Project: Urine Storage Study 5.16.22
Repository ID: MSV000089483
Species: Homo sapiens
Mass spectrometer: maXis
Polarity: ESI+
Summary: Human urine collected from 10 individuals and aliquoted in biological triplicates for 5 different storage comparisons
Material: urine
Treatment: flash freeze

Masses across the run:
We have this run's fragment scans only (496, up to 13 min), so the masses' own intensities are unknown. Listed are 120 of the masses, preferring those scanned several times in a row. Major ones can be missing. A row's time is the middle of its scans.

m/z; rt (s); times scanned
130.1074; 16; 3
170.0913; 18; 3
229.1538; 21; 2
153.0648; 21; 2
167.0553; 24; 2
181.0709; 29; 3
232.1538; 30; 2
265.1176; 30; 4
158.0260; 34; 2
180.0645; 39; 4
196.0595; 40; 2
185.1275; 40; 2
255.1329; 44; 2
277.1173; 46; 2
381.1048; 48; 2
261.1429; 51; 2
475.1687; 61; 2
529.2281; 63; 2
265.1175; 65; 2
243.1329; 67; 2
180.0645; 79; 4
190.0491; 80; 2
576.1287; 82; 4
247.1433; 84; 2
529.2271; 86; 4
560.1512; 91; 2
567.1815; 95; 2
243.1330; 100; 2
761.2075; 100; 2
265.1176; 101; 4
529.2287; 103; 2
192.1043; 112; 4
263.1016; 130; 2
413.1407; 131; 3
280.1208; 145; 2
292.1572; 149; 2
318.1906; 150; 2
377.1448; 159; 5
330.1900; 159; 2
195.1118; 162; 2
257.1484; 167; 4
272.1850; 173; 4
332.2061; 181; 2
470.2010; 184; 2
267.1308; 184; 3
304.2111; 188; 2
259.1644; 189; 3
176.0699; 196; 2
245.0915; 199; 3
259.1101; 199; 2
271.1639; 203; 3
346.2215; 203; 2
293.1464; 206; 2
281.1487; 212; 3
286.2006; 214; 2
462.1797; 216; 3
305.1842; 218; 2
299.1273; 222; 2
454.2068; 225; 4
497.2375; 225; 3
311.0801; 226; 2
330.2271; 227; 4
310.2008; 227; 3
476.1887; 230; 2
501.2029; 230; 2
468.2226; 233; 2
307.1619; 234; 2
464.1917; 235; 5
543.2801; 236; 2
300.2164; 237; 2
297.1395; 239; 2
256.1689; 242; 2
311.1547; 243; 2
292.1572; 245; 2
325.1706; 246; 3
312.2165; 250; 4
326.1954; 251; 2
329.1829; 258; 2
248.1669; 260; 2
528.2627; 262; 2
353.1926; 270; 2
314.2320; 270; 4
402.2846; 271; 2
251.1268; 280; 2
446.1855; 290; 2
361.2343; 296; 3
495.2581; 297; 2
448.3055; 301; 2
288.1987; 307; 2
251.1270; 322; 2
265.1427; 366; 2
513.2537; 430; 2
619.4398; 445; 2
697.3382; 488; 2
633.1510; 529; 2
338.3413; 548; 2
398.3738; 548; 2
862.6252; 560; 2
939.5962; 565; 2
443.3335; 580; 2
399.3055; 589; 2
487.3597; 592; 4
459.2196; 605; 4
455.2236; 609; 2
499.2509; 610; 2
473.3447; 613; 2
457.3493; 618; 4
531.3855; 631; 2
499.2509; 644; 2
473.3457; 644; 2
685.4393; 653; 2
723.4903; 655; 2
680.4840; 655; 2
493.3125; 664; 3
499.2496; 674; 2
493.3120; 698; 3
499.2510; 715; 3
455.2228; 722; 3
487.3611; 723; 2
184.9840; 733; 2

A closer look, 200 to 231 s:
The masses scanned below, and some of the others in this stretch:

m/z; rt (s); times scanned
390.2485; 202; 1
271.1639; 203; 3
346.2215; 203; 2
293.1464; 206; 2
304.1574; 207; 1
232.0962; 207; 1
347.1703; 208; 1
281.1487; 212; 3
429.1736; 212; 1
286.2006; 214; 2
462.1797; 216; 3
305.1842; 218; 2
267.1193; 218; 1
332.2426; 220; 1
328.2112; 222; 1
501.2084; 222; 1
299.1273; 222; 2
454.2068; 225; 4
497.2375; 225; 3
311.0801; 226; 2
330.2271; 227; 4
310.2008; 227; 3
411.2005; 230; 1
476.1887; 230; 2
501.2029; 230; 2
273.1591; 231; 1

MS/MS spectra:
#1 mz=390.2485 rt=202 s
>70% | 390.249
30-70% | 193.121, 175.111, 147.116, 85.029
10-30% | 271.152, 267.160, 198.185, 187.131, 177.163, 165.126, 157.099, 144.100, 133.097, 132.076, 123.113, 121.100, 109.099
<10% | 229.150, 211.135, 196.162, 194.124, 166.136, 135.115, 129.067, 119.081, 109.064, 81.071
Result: Fragments with one fitting formula: 165.126 C11H17O+, 147.116 C11H15+, 135.115 C10H15+, 121.100 C9H13+, 109.099 C8H13+, 85.029 C4H5O2+.

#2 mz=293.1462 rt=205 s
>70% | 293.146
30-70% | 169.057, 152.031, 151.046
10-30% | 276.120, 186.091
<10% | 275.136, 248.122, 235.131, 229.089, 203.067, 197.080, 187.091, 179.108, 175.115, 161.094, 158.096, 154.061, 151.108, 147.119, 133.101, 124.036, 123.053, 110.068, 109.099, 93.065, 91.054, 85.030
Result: Likely formula C13H22N2O4 ([M+Na]+, ion C13H22N2NaO4+).
Peak assignments:
- 91.054 C7H7+
- 93.065 C2H9N2O2+
- 109.099 C8H13+
- 123.053 C4H8N2NaO+
- 124.036 C4H7NNaO2+
- 133.101 C10H13+
- 151.046 C5H8N2NaO2+
- 151.108 C8H16NaO+
- 152.031 C5H7NNaO3+
- 158.096 C11H12N+
- 161.094 C11H13O+
- 169.057 C5H10N2NaO3+
- 197.080 C10H13O4+
- 203.067 C10H12NaO3+
- 275.136 C13H20N2NaO3+
- 293.146 C13H22N2NaO4+ precursor

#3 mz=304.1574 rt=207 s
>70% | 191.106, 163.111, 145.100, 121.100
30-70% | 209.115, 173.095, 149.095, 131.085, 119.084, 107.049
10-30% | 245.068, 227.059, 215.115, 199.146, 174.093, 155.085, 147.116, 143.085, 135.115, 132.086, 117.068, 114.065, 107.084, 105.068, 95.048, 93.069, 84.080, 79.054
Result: Candidate ion formulas, none certain: C14H26NO4S+, score 0.65. The first would be C14H25NO4S as [M+H]+. Assuming C14H26NO4S+: assigned product ions: 209.115 C12H17O3+, 191.106 C12H15O2+, 174.093 C8H16NOS+, 173.095 C12H13O+, 163.111 C11H15O+, 155.085 C12H11+, 149.095 C10H13O+, 147.116 C11H15+, 145.100 C11H13+, 143.085 C11H11+, 135.115 C10H15+, 131.085 C10H11+, 121.100 C9H13+, 119.084 C9H11+, 117.068 C9H9+, 107.084 C8H11+, 107.049 C7H7O+, 105.068 C8H9+, 95.048 C6H7O+, 93.069 C7H9+, 84.080 C5H10N+, 79.054 C6H7+.

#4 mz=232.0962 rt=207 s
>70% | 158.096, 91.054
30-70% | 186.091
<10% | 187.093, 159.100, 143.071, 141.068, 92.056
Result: Likely formula C13H13NO3 ([M+H]+, ion C13H14NO3+).
Peak assignments:
- 91.054 C7H7+
- 141.068 C11H9+
- 158.096 C11H12N+
- 186.091 C12H12NO+
Possible structures for C13H13NO3 [M+H]+ (probability):
- 0.09 O=C(O)C(Cc1ccccc1)N1CC=CC1=O (in silico)
- 0.04 O=C(O)C1CCC(=O)N1C=Cc1ccccc1 (in silico)
- 0.04 1-benzyl-3-oxa-8-azabicyclo[3.2.1]octane-2,4-dione, O=C1OC(=O)C2(Cc3ccccc3)CCC1N2
- 0.83 none of these

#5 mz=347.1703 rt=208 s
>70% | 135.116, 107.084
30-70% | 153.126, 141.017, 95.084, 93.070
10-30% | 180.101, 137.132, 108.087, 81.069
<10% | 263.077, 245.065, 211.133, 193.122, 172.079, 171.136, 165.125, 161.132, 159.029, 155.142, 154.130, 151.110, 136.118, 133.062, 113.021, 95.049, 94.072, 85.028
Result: Likely formula C16H26O8 ([M+H]+, ion C16H27O8+).
Peak assignments:
- 81.069 C6H9+
- 85.028 C4H5O2+
- 93.070 C7H9+
- 95.049 C6H7O+
- 95.084 C7H11+
- 107.084 C8H11+
- 135.116 C10H15+
- 137.132 C10H17+
- 141.017 C6H5O4+
- 151.110 C10H15O+
- 153.126 C10H17O+
- 155.142 C10H19O+
- 161.132 C12H17+
- 165.125 C11H17O+
- 171.136 C10H19O2+
- 245.065 C10H13O7+

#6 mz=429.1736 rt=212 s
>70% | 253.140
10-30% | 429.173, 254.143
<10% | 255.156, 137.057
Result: Ion formula C18H30NaO10+; adduct and structure open.
Peak assignments:
- 137.057 C6H10NaO2+
- 253.140 C12H22NaO4+
- 429.173 C18H30NaO10+ precursor

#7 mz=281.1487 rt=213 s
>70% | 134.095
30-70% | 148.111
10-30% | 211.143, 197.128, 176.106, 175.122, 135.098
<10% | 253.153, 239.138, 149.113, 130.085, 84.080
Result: Likely formula C14H20N2O4 ([M+H]+, ion C14H21N2O4+).
Peak assignments:
- 84.080 C5H10N+
- 130.085 C6H12NO2+
- 134.095 C9H12N+
- 148.111 C10H14N+
- 175.122 C11H15N2+
- 176.106 C11H14NO+
- 197.128 C10H17N2O2+
- 211.143 C11H19N2O2+
- 239.138 C12H19N2O3+
- 253.153 C13H21N2O3+
Possible structures for C14H20N2O4 [M+H]+ (probability):
- 0.17 CC(=O)NC(CCCCn1c(C)ccc1C=O)C(=O)O (in silico)
- 0.83 none of these

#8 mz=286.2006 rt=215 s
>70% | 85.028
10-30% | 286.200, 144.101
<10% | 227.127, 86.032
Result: Ion formula C15H28NO4+; adduct and structure open.
Peak assignments:
- 85.028 C4H5O2+
- 144.101 C7H14NO2+
- 227.127 C12H19O4+
- 286.200 C15H28NO4+ precursor

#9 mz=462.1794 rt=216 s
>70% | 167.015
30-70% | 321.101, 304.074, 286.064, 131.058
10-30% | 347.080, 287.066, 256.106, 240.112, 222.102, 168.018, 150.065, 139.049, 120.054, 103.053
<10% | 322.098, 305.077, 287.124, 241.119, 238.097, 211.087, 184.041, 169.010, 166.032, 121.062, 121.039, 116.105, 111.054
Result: Likely formula C21H27N5O5S ([M+H]+, ion C21H28N5O5S+). Class: Benzene and substituted derivatives.
Peak assignments:
- 103.053 C8H7+
- 111.054 C5H7N2O+
- 116.105 C6H14NO+
- 120.054 C6H6N3+
- 121.039 C6H5N2O+
- 131.058 C8H7N2+
- 139.049 C6H7N2O2+
- 150.065 C7H8N3O+
- 166.032 C8H8NOS+
- 167.015 C8H7O2S+
- 184.041 C8H10NO2S+
- 222.102 C14H12N3+
- 241.119 C8H21N2O4S+
- 322.098 C18H16N3OS+
Possible structures for C21H27N5O5S [M+H]+ (probability):
- 0.48 4-trans-Hydroxyglipizide, Cc1cnc(C(=O)NCCc2ccc(S(=O)(=O)NC(=O)NC3CCC(O)CC3)cc2)cn1
- 0.16 3-cis-Hydroxyglipizide, Cc1cnc(C(=O)NCCc2ccc(S(=O)(=O)NC(=O)NC3CCCC(O)C3)cc2)cn1
- 0.36 none of these

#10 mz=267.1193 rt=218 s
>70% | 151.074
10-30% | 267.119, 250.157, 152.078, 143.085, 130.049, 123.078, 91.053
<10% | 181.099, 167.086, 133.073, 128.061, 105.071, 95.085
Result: Likely formula C12H20O5 ([M+Na]+, ion C12H20NaO5+). This ion alone may not settle the call.
Peak assignments:
- 91.053 C7H7+
- 95.085 C7H11+
- 143.085 C11H11+
- 151.074 C9H11O2+
- 267.119 C12H20NaO5+ precursor

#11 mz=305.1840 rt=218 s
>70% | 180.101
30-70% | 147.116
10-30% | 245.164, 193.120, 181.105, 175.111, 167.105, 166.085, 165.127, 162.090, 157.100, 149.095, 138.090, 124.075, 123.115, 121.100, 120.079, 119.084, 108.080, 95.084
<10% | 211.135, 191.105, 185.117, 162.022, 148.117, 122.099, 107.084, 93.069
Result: Ion formula C17H25N2O3+; adduct and structure open. A better scan would help confirm this.
Peak assignments:
- 93.069 C7H9+
- 95.084 C7H11+
- 107.084 C8H11+
- 108.080 C7H10N+
- 119.084 C9H11+
- 120.079 C8H10N+
- 121.100 C9H13+
- 123.115 C9H15+
- 124.075 C7H10NO+
- 138.090 C8H12NO+
- 147.116 C11H15+
- 149.095 C10H13O+
- 157.100 C12H13+
- 162.090 C10H12NO+
- 166.085 C9H12NO2+
- 167.105 C10H15O2+
- 175.111 C12H15O+
- 180.101 C10H14NO2+
- 191.105 C12H15O2+
- 193.120 C12H17O2+
- 245.164 C15H21N2O+

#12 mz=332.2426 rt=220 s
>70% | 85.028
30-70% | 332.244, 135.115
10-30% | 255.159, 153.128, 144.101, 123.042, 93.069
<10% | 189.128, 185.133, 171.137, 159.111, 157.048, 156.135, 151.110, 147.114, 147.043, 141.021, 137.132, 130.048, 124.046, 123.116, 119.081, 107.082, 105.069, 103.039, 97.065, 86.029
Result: Fragments are those of a acylcarnitine. Mass fits CAR 10:0;O, C17H33NO5, as [M+H]+.
Peak assignments:
- 85.028 C4H5O2+
- 93.069 C7H9+
- 103.039 C4H7O3+
- 105.069 C8H9+
- 123.042 C7H7O2+
- 123.116 C9H15+
- 130.048 C5H8NO3+
- 135.115 C10H15+
- 137.132 C10H17+
- 144.101 C7H14NO2+
- 147.043 C9H7O2+
- 151.110 C10H15O+
- 157.048 C7H9O4+
- 171.137 C10H19O2+
- 255.159 C14H23O4+
- 332.244 C17H34NO5+ precursor

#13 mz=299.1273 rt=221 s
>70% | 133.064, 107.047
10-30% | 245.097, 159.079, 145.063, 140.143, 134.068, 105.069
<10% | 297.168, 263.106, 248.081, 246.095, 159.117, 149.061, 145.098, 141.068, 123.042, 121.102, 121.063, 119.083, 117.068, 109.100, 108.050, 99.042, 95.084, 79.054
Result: [M+H]+ of C18H18O4, probably Enterolactone, O=C1OCC(Cc2cccc(O)c2)C1Cc1cccc(O)c1. Class: Furanoid lignans.
Peak assignments:
- 79.054 C6H7+
- 105.069 C8H9+
- 107.047 C7H7O+
- 109.100 C8H13+
- 117.068 C9H9+
- 121.063 C8H9O+
- 123.042 C7H7O2+
- 133.064 C9H9O+
- 141.068 C11H9+
- 145.063 C10H9O+
- 159.079 C11H11O+
- 263.106 C18H15O2+
Possible structures for C18H18O4 [M+H]+ (probability):
- 0.87 Enterolactone, O=C1OCC(Cc2cccc(O)c2)C1Cc1cccc(O)c1
- 0.13 none of these

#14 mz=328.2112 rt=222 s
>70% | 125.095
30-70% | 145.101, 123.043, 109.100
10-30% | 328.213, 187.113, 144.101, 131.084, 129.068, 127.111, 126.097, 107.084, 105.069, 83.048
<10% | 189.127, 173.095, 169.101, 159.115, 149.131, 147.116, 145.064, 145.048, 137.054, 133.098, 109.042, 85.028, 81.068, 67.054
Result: Ion formula probably C17H30NO5+.
Peak assignments:
- 67.054 C5H7+
- 83.048 C5H7O+
- 85.028 C4H5O2+
- 105.069 C8H9+
- 107.084 C8H11+
- 109.100 C8H13+
- 123.043 C7H7O2+
- 125.095 C8H13O+
- 127.111 C8H15O+
- 129.068 C10H9+
- 131.084 C10H11+
- 144.101 C7H14NO2+
- 145.048 C6H9O4+
- 145.064 C10H9O+
- 145.101 C11H13+
- 147.116 C11H15+
- 149.131 C11H17+
- 159.115 C12H15+
- 173.095 C12H13O+

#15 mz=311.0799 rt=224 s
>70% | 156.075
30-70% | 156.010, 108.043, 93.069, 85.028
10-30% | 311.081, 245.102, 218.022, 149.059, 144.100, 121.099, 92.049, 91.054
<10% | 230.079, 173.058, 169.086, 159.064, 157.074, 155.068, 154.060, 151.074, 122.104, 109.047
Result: Tentative: Sulfadimethoxine (C12H14N4O4S, [M+H]+), O(C)c1cc(NS(=O)(=O)c2ccc(N)cc2)nc(OC)n1, or a close isomer. The isomer Sulfadoxine (COc1ncnc(NS(=O)(=O)c2ccc(N)cc2)c1OC) fits about as well.
Peak assignments:
- 92.049 C6H6N+
- 108.043 C6H6NO+
- 154.060 C6H8N3O2+
- 155.068 C8H11O3+
- 156.010 C6H6NO2S+
- 156.075 C6H10N3O2+
- 218.022 C6H8N3O4S+
- 245.102 C12H13N4O2+
- 311.081 C12H15N4O4S+ precursor

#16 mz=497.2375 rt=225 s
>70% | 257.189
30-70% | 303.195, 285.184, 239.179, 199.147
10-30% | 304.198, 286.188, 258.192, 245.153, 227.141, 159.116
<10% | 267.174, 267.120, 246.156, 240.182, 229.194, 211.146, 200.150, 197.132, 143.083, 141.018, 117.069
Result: Likely formula C25H36O10 ([M+H]+, ion C25H37O10+).
Peak assignments:
- 117.069 C9H9+
- 141.018 C6H5O4+
- 159.116 C12H15+
- 197.132 C15H17+
- 199.147 C15H19+
- 211.146 C16H19+
- 227.141 C16H19O+
- 229.194 C17H25+
- 257.189 C18H25O+
- 267.120 C14H19O5+
- 285.184 C19H25O2+

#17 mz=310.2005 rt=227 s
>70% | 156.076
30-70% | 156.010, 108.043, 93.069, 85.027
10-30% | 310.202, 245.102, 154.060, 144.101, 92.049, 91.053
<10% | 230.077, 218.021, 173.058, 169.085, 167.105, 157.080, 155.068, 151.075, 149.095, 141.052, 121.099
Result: Tentatively the lipid CAR 10:3 (C17H27NO4, [M+H]+).
Peak assignments:
- 85.027 C4H5O2+
- 91.053 C7H7+
- 92.049 C6H6N+
- 93.069 C7H9+
- 108.043 C6H6NO+
- 121.099 C9H13+
- 144.101 C7H14NO2+
- 149.095 C10H13O+
- 167.105 C10H15O2+
- 169.085 C9H13O3+
- 310.202 C17H28NO4+ precursor

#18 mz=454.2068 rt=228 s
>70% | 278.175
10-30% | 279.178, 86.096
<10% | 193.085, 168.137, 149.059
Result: Likely formula C22H31NO9 ([M+H]+, ion C22H32NO9+). Class: Organooxygen compounds.
Peak assignments:
- 86.096 C5H12N+
- 149.059 C9H9O2+
- 168.137 C10H18NO+
- 193.085 C11H13O3+
- 278.175 C16H24NO3+
Possible structures for C22H31NO9 [M+H]+ (probability):
- 0.12 O=C(O)C1OC(Oc2cc(CCCCC(=O)N3CCCCC3)ccc2O)C(O)C(O)C1O (in silico)
- 0.10 O=C(O)C1OC(Oc2ccc(CCCCC(=O)N3CCCCC3)cc2O)C(O)C(O)C1O (in silico)
- 0.78 none of these

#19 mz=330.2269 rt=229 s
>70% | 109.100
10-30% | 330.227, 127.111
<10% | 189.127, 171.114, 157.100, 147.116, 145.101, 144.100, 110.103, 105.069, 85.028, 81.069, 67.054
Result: Ion formula C17H32NO5+; adduct and structure open.
Peak assignments:
- 67.054 C5H7+
- 81.069 C6H9+
- 85.028 C4H5O2+
- 105.069 C8H9+
- 109.100 C8H13+
- 127.111 C8H15O+
- 144.100 C7H14NO2+
- 147.116 C11H15+
- 157.100 C12H13+
- 171.114 C13H15+
- 330.227 C17H32NO5+ precursor

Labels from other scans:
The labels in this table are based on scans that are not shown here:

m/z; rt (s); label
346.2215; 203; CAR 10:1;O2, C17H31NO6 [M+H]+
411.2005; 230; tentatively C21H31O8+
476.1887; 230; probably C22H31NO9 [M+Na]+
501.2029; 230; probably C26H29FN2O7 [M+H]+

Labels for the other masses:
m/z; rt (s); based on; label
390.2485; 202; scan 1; unknown
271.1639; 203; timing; probably [M+H]+ of the molecule that gives 293.1464 (C13H22N2O4)
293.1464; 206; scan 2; probably C13H22N2O4 [M+Na]+
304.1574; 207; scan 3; unknown
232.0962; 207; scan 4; probably C13H13NO3 [M+H]+
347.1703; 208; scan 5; probably C16H26O8 [M+H]+
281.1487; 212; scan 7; probably C14H20N2O4 [M+H]+
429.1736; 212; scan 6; C18H30NaO10+
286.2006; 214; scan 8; C15H28NO4+
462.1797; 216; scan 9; probably C21H27N5O5S [M+H]+
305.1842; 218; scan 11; probably C17H25N2O3+
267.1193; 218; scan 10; probably C12H20O5 [M+Na]+
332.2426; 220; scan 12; CAR 10:0;O, C17H33NO5 [M+H]+
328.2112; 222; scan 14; tentatively C17H30NO5+
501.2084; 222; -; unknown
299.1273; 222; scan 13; likely Enterolactone, C18H18O4 [M+H]+
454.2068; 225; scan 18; probably C22H31NO9 [M+H]+
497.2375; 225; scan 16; probably C25H36O10 [M+H]+
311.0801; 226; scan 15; tentatively Sulfadimethoxine or an isomer, C12H14N4O4S [M+H]+, often an added standard
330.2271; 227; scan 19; C17H32NO5+
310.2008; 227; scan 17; tentatively CAR 10:3, C17H27NO4 [M+H]+
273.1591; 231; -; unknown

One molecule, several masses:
- At 206 s, 2 masses probably come from one molecule, C13H22N2O4: 293.1464 [M+Na]+ and 271.1639 [M+H]+.